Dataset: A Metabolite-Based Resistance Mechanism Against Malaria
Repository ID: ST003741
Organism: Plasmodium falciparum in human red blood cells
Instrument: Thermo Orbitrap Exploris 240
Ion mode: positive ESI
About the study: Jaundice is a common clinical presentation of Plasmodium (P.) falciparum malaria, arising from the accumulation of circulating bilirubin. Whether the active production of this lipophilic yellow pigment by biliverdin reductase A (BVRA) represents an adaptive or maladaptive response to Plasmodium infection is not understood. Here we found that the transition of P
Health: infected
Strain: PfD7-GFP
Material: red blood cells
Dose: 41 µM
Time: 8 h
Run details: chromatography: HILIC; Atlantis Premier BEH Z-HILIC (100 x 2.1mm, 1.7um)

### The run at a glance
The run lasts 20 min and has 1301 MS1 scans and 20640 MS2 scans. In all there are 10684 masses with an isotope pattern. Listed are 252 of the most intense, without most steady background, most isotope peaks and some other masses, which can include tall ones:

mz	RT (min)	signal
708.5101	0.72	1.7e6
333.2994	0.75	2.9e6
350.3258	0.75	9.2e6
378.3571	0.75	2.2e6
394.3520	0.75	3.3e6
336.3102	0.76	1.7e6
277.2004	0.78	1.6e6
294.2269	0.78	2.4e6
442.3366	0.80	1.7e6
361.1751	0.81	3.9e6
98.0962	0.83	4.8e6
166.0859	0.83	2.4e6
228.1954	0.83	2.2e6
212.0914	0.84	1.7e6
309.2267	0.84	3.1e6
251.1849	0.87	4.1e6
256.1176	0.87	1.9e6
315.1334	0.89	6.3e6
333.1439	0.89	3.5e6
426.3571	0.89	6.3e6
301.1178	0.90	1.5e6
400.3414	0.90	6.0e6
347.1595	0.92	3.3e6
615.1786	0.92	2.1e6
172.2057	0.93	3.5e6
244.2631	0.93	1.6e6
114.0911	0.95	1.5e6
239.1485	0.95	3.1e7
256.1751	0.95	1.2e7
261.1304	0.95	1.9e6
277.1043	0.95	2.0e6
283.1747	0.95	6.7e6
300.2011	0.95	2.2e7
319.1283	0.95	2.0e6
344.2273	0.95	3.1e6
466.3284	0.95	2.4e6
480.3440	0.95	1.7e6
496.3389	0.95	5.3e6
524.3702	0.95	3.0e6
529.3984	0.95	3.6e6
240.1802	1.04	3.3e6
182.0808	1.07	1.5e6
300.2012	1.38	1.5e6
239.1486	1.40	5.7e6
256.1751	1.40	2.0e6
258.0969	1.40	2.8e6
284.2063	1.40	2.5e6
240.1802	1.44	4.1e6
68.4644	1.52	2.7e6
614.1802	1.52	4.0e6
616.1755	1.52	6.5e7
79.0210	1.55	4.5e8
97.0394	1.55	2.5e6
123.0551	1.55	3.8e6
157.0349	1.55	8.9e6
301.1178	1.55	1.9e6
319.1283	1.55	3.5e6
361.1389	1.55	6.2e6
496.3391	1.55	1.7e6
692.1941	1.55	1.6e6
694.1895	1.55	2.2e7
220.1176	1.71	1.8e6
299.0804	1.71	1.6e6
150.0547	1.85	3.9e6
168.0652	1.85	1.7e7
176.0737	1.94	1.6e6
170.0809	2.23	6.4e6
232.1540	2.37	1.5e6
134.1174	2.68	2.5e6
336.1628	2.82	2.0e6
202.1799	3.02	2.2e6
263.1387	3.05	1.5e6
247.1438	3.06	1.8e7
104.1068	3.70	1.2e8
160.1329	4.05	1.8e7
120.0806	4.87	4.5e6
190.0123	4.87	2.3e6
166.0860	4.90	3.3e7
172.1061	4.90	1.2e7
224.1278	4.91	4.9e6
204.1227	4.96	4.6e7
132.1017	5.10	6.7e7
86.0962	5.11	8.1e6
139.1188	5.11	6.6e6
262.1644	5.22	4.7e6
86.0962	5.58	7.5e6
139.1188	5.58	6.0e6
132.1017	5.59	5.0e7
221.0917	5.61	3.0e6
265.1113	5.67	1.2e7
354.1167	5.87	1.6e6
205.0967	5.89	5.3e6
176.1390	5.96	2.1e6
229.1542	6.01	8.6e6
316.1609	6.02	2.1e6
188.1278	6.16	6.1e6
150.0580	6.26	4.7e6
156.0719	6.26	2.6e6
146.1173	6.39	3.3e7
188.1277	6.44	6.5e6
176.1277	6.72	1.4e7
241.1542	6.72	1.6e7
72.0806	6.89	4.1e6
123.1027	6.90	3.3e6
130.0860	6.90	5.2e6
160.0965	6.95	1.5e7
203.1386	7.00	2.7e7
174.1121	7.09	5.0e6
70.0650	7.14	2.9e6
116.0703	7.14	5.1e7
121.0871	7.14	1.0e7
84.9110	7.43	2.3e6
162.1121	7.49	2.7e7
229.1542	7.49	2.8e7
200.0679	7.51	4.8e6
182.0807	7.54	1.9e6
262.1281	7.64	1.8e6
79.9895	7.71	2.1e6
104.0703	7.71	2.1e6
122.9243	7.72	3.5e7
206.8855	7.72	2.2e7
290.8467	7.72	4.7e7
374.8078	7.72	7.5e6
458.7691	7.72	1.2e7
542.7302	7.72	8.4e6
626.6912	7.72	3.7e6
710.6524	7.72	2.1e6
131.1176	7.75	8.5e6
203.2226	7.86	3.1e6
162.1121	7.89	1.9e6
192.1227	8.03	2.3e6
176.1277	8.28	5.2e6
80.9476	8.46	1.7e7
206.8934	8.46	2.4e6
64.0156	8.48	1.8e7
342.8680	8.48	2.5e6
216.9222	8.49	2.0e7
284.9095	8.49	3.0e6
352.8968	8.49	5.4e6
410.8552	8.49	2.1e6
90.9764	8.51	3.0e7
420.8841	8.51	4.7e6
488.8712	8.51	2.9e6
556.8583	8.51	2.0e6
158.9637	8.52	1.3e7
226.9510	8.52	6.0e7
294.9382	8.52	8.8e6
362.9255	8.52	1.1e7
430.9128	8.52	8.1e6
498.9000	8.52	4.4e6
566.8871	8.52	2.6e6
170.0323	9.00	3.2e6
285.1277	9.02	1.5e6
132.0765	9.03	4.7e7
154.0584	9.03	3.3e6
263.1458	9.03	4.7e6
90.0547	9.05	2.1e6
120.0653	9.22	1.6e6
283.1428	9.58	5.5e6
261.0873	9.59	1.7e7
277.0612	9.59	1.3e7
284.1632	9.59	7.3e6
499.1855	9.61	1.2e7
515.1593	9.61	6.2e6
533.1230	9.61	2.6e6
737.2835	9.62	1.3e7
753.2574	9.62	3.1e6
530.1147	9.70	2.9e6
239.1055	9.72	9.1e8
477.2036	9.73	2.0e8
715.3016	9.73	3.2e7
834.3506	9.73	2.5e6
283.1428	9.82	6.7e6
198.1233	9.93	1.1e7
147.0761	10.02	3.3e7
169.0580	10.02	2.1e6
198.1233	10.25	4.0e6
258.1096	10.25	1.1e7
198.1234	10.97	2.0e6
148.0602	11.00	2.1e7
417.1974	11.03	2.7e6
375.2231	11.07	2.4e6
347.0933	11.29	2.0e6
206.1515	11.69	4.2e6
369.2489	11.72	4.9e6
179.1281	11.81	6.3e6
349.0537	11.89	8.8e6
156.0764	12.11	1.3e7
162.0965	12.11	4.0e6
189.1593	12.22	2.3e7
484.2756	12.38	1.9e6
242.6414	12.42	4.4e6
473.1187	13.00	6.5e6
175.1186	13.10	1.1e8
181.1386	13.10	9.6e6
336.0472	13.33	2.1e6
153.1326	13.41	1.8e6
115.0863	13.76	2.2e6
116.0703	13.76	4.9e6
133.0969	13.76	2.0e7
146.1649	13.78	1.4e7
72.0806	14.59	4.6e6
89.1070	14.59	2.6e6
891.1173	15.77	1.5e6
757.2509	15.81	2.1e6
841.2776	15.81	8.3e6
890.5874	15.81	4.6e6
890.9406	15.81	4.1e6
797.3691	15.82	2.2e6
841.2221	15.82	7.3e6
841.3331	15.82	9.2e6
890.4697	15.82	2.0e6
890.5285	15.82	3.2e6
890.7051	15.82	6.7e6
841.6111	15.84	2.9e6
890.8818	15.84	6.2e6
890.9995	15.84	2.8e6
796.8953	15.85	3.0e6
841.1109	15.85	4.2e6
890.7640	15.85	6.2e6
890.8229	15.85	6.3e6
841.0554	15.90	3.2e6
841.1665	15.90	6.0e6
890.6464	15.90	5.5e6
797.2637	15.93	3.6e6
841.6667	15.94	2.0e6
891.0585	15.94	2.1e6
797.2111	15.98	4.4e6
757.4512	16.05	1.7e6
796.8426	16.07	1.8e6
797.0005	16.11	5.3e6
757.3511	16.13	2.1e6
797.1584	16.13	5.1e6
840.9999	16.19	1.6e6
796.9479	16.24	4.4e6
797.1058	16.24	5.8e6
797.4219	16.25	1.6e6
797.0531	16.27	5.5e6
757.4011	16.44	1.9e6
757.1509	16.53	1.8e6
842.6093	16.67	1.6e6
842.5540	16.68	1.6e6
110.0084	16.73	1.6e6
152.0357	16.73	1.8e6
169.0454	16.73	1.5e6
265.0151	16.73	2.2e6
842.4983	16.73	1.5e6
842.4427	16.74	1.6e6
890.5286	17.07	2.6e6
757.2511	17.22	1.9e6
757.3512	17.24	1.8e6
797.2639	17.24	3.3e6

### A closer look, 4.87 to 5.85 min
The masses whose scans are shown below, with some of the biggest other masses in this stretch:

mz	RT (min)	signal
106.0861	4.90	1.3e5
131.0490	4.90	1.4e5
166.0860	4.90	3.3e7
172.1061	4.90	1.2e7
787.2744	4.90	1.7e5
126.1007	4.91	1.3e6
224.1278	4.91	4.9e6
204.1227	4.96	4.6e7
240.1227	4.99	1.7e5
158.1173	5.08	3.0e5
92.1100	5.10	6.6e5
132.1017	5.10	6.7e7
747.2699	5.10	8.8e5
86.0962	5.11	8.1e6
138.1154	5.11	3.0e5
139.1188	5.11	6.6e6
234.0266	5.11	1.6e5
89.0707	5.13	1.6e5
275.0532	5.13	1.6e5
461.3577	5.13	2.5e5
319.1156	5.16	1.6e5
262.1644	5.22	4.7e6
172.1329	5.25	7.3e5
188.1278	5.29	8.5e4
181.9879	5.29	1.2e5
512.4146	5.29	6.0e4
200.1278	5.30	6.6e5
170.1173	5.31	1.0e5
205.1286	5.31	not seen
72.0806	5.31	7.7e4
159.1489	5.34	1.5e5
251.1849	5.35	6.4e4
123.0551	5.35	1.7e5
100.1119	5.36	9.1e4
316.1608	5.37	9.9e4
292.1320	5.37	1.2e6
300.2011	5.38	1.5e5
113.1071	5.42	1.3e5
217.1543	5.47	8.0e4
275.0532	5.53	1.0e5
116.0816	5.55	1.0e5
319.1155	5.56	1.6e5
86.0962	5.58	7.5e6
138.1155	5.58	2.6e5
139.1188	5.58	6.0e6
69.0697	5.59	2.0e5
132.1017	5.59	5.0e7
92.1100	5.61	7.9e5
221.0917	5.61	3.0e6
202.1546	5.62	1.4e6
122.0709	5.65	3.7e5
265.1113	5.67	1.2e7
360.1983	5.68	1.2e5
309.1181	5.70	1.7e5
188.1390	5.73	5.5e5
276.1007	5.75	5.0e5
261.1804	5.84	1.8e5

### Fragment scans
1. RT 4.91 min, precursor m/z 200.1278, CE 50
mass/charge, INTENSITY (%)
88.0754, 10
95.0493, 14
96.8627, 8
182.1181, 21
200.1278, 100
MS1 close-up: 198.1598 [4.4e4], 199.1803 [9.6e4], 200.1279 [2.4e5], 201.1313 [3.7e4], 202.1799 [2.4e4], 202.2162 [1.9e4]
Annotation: Composition C10H18NO3+; not identified further.
Possible structures for C10H17NO3 [M+H]+ (probability): N,N-bis(2-hydroxyethyl)hexa-2,4-dienamide, CC=CC=CC(=O)N(CCO)CCO: 6%; O=C(CCC=CCO)N1CCOCC1 (in silico): 4%; other: 90%
Annotated peaks: 200.1278 precursor; 182.1181 C10H16NO2+ loss of H2O; 95.0493 C6H7O+; 88.0754 C4H10NO+

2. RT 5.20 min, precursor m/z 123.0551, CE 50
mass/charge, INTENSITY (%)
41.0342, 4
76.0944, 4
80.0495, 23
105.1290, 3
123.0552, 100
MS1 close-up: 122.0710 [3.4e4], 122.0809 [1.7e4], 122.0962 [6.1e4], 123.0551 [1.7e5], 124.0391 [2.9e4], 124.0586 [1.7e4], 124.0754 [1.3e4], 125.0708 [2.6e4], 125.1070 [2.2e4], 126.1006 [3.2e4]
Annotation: Likely formula C6H6N2O ([M+H]+, ion C6H7N2O+).
Possible structures for C6H6N2O [M+H]+ (probability): Nicotinamide, NC(=O)c1cccnc1: 48%; Isonicotinamide, NC(=O)c1ccncc1: 12%; 4H-pyrrolo[1,2-e][1,2,5]oxadiazine, C1=NOc2cccn2C1: 3%; other: 37%
Annotated peaks: 123.0552 precursor; 80.0495 C5H6N+ loss of HNCO

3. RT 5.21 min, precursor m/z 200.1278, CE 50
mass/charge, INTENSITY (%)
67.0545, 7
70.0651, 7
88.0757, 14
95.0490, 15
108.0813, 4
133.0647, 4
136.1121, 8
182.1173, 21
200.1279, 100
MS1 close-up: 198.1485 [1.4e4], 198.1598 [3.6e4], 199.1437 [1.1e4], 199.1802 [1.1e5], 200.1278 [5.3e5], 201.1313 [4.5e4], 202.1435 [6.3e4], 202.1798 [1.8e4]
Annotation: Likely formula C10H17NO3 ([M+H]+, ion C10H18NO3+).
Annotated peaks: 200.1279 precursor; 182.1173 C10H16NO2+ loss of H2O; 136.1121 C9H14N+ loss of CH2O2 + H2O; 133.0647 C9H9O+; 108.0813 C7H10N+ loss of C3H8O3; 95.0490 C6H7O+; 88.0757 C4H10NO+; 70.0651 C4H8N+; 67.0545 C5H7+

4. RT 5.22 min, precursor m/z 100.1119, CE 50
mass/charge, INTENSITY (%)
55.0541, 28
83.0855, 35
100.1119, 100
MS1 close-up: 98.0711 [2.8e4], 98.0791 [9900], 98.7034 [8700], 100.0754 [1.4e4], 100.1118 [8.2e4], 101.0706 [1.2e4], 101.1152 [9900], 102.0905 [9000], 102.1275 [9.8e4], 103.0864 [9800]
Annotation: Composition C6H14N+; not identified further.
Annotated peaks: 100.1119 precursor; 83.0855 C6H11+ loss of NH3; 55.0541 C4H7+ loss of C2H7N

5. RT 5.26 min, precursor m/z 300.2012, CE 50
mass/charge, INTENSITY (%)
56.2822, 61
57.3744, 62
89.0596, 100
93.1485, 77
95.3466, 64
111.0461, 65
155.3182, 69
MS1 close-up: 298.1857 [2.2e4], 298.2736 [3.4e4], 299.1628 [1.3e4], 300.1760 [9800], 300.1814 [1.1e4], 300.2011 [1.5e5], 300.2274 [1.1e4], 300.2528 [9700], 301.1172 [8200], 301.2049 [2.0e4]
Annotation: Composition C12H30NO7+; not identified further. This ion alone may not settle the call. Much of the strong signal is not assigned to this ion.

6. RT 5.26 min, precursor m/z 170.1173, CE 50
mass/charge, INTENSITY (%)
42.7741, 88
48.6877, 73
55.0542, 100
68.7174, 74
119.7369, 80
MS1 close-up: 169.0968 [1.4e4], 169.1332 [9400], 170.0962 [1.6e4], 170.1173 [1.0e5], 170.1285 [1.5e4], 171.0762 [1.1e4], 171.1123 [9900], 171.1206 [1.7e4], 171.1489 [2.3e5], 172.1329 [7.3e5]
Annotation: Composition C9H16NO2+; not identified further. A better scan would help confirm this. Much of the strong signal is not assigned to this ion.

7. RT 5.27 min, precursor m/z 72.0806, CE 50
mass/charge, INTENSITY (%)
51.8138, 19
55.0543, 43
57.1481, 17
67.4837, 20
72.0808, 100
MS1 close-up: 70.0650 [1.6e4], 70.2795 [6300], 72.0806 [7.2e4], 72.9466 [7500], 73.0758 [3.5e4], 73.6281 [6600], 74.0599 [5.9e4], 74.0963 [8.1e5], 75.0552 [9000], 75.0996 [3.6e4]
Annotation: Composition C4H10N+; not identified further. A better scan would help confirm this.

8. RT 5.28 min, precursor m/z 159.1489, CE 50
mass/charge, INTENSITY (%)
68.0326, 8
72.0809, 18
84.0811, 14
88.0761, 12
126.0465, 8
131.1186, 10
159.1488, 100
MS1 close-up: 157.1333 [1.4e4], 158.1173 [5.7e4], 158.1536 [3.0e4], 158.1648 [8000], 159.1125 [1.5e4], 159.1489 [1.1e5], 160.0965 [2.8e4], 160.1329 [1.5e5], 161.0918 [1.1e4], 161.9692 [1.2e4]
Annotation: Likely formula C8H18N2O ([M+H]+, ion C8H19N2O+).
Possible structures for C8H18N2O [M+H]+ (probability): 2-(4-ethylpiperazin-1-yl)ethanol, CCN1CCN(CCO)CC1: 36%; other: 64%
Annotated peaks: 159.1488 precursor; 131.1186 C6H15N2O+ loss of C2H4; 88.0761 C4H10NO+ loss of C4H9N; 84.0811 C5H10N+ loss of C3H9NO; 72.0809 C4H10N+ loss of C4H9NO

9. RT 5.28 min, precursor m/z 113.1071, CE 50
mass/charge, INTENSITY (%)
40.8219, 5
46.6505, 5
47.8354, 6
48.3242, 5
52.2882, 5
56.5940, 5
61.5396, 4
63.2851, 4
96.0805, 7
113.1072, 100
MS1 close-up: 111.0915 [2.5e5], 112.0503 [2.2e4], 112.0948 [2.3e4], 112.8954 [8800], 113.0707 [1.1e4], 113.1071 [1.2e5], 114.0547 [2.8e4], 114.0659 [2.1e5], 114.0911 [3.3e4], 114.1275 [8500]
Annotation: Composition C6H13N2+; not identified further. A better scan would help confirm this.

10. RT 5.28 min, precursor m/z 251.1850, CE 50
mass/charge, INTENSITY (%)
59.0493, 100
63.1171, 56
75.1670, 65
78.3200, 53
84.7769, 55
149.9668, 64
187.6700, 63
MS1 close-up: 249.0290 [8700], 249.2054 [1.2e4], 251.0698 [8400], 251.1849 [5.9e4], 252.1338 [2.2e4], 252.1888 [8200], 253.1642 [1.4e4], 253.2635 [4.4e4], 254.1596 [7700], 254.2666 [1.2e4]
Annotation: Composition C12H27O5+; not identified further. A better scan would help confirm this. Much of the strong signal is not assigned to this ion.

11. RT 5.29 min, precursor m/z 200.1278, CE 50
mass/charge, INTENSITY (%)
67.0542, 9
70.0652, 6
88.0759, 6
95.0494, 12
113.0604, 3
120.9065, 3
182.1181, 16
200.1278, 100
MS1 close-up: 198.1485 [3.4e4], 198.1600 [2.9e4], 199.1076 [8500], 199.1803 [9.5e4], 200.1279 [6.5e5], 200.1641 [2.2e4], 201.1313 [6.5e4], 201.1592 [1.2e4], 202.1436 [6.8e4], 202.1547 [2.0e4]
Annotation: Likely formula C10H17NO3 ([M+H]+, ion C10H18NO3+).
Possible structures for C10H17NO3 [M+H]+ (probability): 2-(3-hydroxypyrrolidin-1-yl)cyclopentane-1-carboxylic acid, O=C(O)C1CCCC1N1CCC(O)C1: 22%; 2-morpholin-4-ylcyclopentane-1-carboxylic acid, O=C(O)C1CCCC1N1CCOCC1: 7%; other: 71%
Annotated peaks: 200.1278 precursor; 182.1181 C10H16NO2+ loss of H2O; 113.0604 C6H9O2+ loss of C4H9NO; 95.0494 C6H7O+; 88.0759 C4H10NO+; 70.0652 C4H8N+; 67.0542 C5H7+

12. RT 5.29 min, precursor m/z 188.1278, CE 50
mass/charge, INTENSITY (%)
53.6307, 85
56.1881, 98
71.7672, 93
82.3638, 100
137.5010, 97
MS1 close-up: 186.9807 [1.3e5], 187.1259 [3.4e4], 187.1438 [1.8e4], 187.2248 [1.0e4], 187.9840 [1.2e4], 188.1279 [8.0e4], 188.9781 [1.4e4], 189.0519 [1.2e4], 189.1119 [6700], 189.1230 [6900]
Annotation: Composition C9H18NO3+; not identified further. A better scan would help confirm this. Much of the strong signal is not assigned to this ion.

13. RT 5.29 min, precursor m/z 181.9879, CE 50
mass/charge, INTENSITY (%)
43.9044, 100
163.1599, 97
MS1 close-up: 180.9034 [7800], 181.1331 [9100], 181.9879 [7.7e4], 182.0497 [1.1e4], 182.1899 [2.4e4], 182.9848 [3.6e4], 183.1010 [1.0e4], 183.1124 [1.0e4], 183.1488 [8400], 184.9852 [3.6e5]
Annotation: Reads as inorganic or metal-containing ion. A better scan would help confirm this.

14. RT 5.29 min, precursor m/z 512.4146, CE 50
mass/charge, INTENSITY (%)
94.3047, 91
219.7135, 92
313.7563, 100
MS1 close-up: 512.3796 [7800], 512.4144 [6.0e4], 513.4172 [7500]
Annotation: Best ion formula, uncertain: C26H58NO8+. A better scan would help confirm this. Much of the strong signal is not assigned to this ion.

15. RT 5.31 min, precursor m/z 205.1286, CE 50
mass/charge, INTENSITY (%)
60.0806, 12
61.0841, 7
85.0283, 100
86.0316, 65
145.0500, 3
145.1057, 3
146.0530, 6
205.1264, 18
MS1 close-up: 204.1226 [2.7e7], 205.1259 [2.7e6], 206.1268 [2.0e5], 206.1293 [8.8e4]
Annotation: Small ions: 60.0806 C3H10N+.

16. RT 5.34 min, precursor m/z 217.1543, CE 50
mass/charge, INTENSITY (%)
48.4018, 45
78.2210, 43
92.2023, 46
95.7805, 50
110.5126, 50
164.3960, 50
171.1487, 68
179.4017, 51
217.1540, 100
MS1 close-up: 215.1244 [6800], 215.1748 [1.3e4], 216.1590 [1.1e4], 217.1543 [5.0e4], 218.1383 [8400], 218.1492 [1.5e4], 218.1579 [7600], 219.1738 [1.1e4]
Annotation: Composition C10H21N2O3+; not identified further. A better scan would help confirm this. Much of the strong signal is not assigned to this ion.

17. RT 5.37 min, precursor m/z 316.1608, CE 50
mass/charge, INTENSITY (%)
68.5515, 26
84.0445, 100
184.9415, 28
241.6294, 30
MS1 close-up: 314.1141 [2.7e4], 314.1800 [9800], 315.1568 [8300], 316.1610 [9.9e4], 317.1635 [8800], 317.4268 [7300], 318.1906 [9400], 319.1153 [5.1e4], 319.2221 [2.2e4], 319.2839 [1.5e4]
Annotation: Likely formula C12H21N5O5 ([M+H]+, ion C12H22N5O5+). A better scan would help confirm this.
Possible structures for C12H21N5O5 [M+H]+ (probability): N2-Acetyl-glutaminyl-glutamamide, CC(=O)NC(CCC(N)=O)C(=O)NC(CCC(N)=O)C(N)=O: 33%; other: 67%
Annotated peaks: 84.0445 C4H6NO+

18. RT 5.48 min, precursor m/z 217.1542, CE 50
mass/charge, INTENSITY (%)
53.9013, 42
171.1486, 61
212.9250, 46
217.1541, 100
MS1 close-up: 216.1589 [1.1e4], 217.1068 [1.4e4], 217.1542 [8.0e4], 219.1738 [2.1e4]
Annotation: Best ion formula, uncertain: C10H21N2O3+.

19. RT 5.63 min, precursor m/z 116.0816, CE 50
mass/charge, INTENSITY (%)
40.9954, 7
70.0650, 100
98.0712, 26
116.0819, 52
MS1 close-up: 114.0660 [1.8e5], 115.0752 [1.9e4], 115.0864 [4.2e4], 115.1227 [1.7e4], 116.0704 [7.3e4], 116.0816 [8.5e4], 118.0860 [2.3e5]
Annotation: Likely formula C4H9N3O ([M+H]+, ion C4H10N3O+).

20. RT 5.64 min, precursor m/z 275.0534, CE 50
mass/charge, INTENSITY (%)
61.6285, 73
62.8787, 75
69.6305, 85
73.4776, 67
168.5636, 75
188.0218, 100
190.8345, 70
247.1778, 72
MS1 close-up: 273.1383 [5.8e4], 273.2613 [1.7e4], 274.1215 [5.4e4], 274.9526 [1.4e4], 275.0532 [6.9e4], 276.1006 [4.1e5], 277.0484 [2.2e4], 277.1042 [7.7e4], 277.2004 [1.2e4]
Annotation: Best ion formula, uncertain: C10H12KN4O3+. Much of the strong signal is not assigned to this ion.

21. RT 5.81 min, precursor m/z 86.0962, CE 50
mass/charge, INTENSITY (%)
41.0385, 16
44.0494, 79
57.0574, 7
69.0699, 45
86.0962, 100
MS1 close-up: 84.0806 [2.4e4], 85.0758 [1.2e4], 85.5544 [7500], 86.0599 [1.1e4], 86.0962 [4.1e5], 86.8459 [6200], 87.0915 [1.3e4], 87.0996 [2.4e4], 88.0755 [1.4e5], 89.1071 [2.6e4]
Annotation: Composition C5H12N+; not identified further. Possibly formed in the source.
Annotated peaks: 86.0962 precursor; 69.0699 C5H9+ loss of NH3; 44.0494 C2H6N+ loss of C3H6; 41.0385 C3H5+ loss of C2H7N

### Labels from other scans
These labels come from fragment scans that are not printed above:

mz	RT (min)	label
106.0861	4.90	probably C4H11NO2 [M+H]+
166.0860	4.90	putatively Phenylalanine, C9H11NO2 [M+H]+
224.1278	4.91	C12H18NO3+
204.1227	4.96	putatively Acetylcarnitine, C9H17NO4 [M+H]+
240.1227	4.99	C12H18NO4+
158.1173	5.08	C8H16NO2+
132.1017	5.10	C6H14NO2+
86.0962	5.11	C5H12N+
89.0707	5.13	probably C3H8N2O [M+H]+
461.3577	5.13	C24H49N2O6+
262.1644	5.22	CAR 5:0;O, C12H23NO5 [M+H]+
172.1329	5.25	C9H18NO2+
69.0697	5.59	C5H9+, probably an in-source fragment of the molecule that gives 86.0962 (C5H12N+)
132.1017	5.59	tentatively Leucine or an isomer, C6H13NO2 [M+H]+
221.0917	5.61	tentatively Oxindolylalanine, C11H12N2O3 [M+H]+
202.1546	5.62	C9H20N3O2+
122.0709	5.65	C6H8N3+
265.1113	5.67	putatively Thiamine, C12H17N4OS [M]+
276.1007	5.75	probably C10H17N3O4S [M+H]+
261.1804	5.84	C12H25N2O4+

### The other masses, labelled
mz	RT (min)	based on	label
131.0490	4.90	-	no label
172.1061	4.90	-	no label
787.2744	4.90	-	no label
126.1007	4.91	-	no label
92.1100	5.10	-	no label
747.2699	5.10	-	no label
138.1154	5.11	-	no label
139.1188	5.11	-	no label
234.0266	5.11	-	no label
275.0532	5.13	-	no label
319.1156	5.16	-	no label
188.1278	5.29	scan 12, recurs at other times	probably C9H18NO3+ (the spectrum may be mixed) (perhaps background, or a peak's tail)
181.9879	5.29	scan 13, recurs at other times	probably an inorganic or metal-containing ion (perhaps background, or a peak's tail)
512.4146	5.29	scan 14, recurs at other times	tentatively C26H58NO8+ (the spectrum may be mixed) (perhaps background, or a peak's tail)
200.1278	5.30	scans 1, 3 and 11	probably C10H17NO3 [M+H]+
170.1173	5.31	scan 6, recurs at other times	probably C9H16NO2+ (the spectrum may be mixed) (perhaps background, or a peak's tail)
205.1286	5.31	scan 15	no label
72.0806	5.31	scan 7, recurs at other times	probably C4H10N+ (perhaps background, or a peak's tail)
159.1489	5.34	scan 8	probably C8H18N2O [M+H]+
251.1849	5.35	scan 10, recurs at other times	probably C12H27O5+ (the spectrum may be mixed) (perhaps background, or a peak's tail)
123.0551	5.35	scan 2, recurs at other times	probably C6H6N2O [M+H]+ (perhaps background, or a peak's tail)
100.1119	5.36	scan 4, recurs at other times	C6H14N+ (perhaps background, or a peak's tail)
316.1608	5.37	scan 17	probably C12H21N5O5 [M+H]+
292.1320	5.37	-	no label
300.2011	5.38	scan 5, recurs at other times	probably C12H30NO7+ (the spectrum may be mixed) (perhaps background, or a peak's tail)
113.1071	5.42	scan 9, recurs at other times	probably C6H13N2+ (perhaps background, or a peak's tail)
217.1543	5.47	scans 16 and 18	probably C10H21N2O3+ (the spectrum may be mixed)
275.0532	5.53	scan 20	tentatively C10H12KN4O3+ (the spectrum may be mixed)
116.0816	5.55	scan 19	probably C4H9N3O [M+H]+
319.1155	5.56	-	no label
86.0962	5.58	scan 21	C5H12N+
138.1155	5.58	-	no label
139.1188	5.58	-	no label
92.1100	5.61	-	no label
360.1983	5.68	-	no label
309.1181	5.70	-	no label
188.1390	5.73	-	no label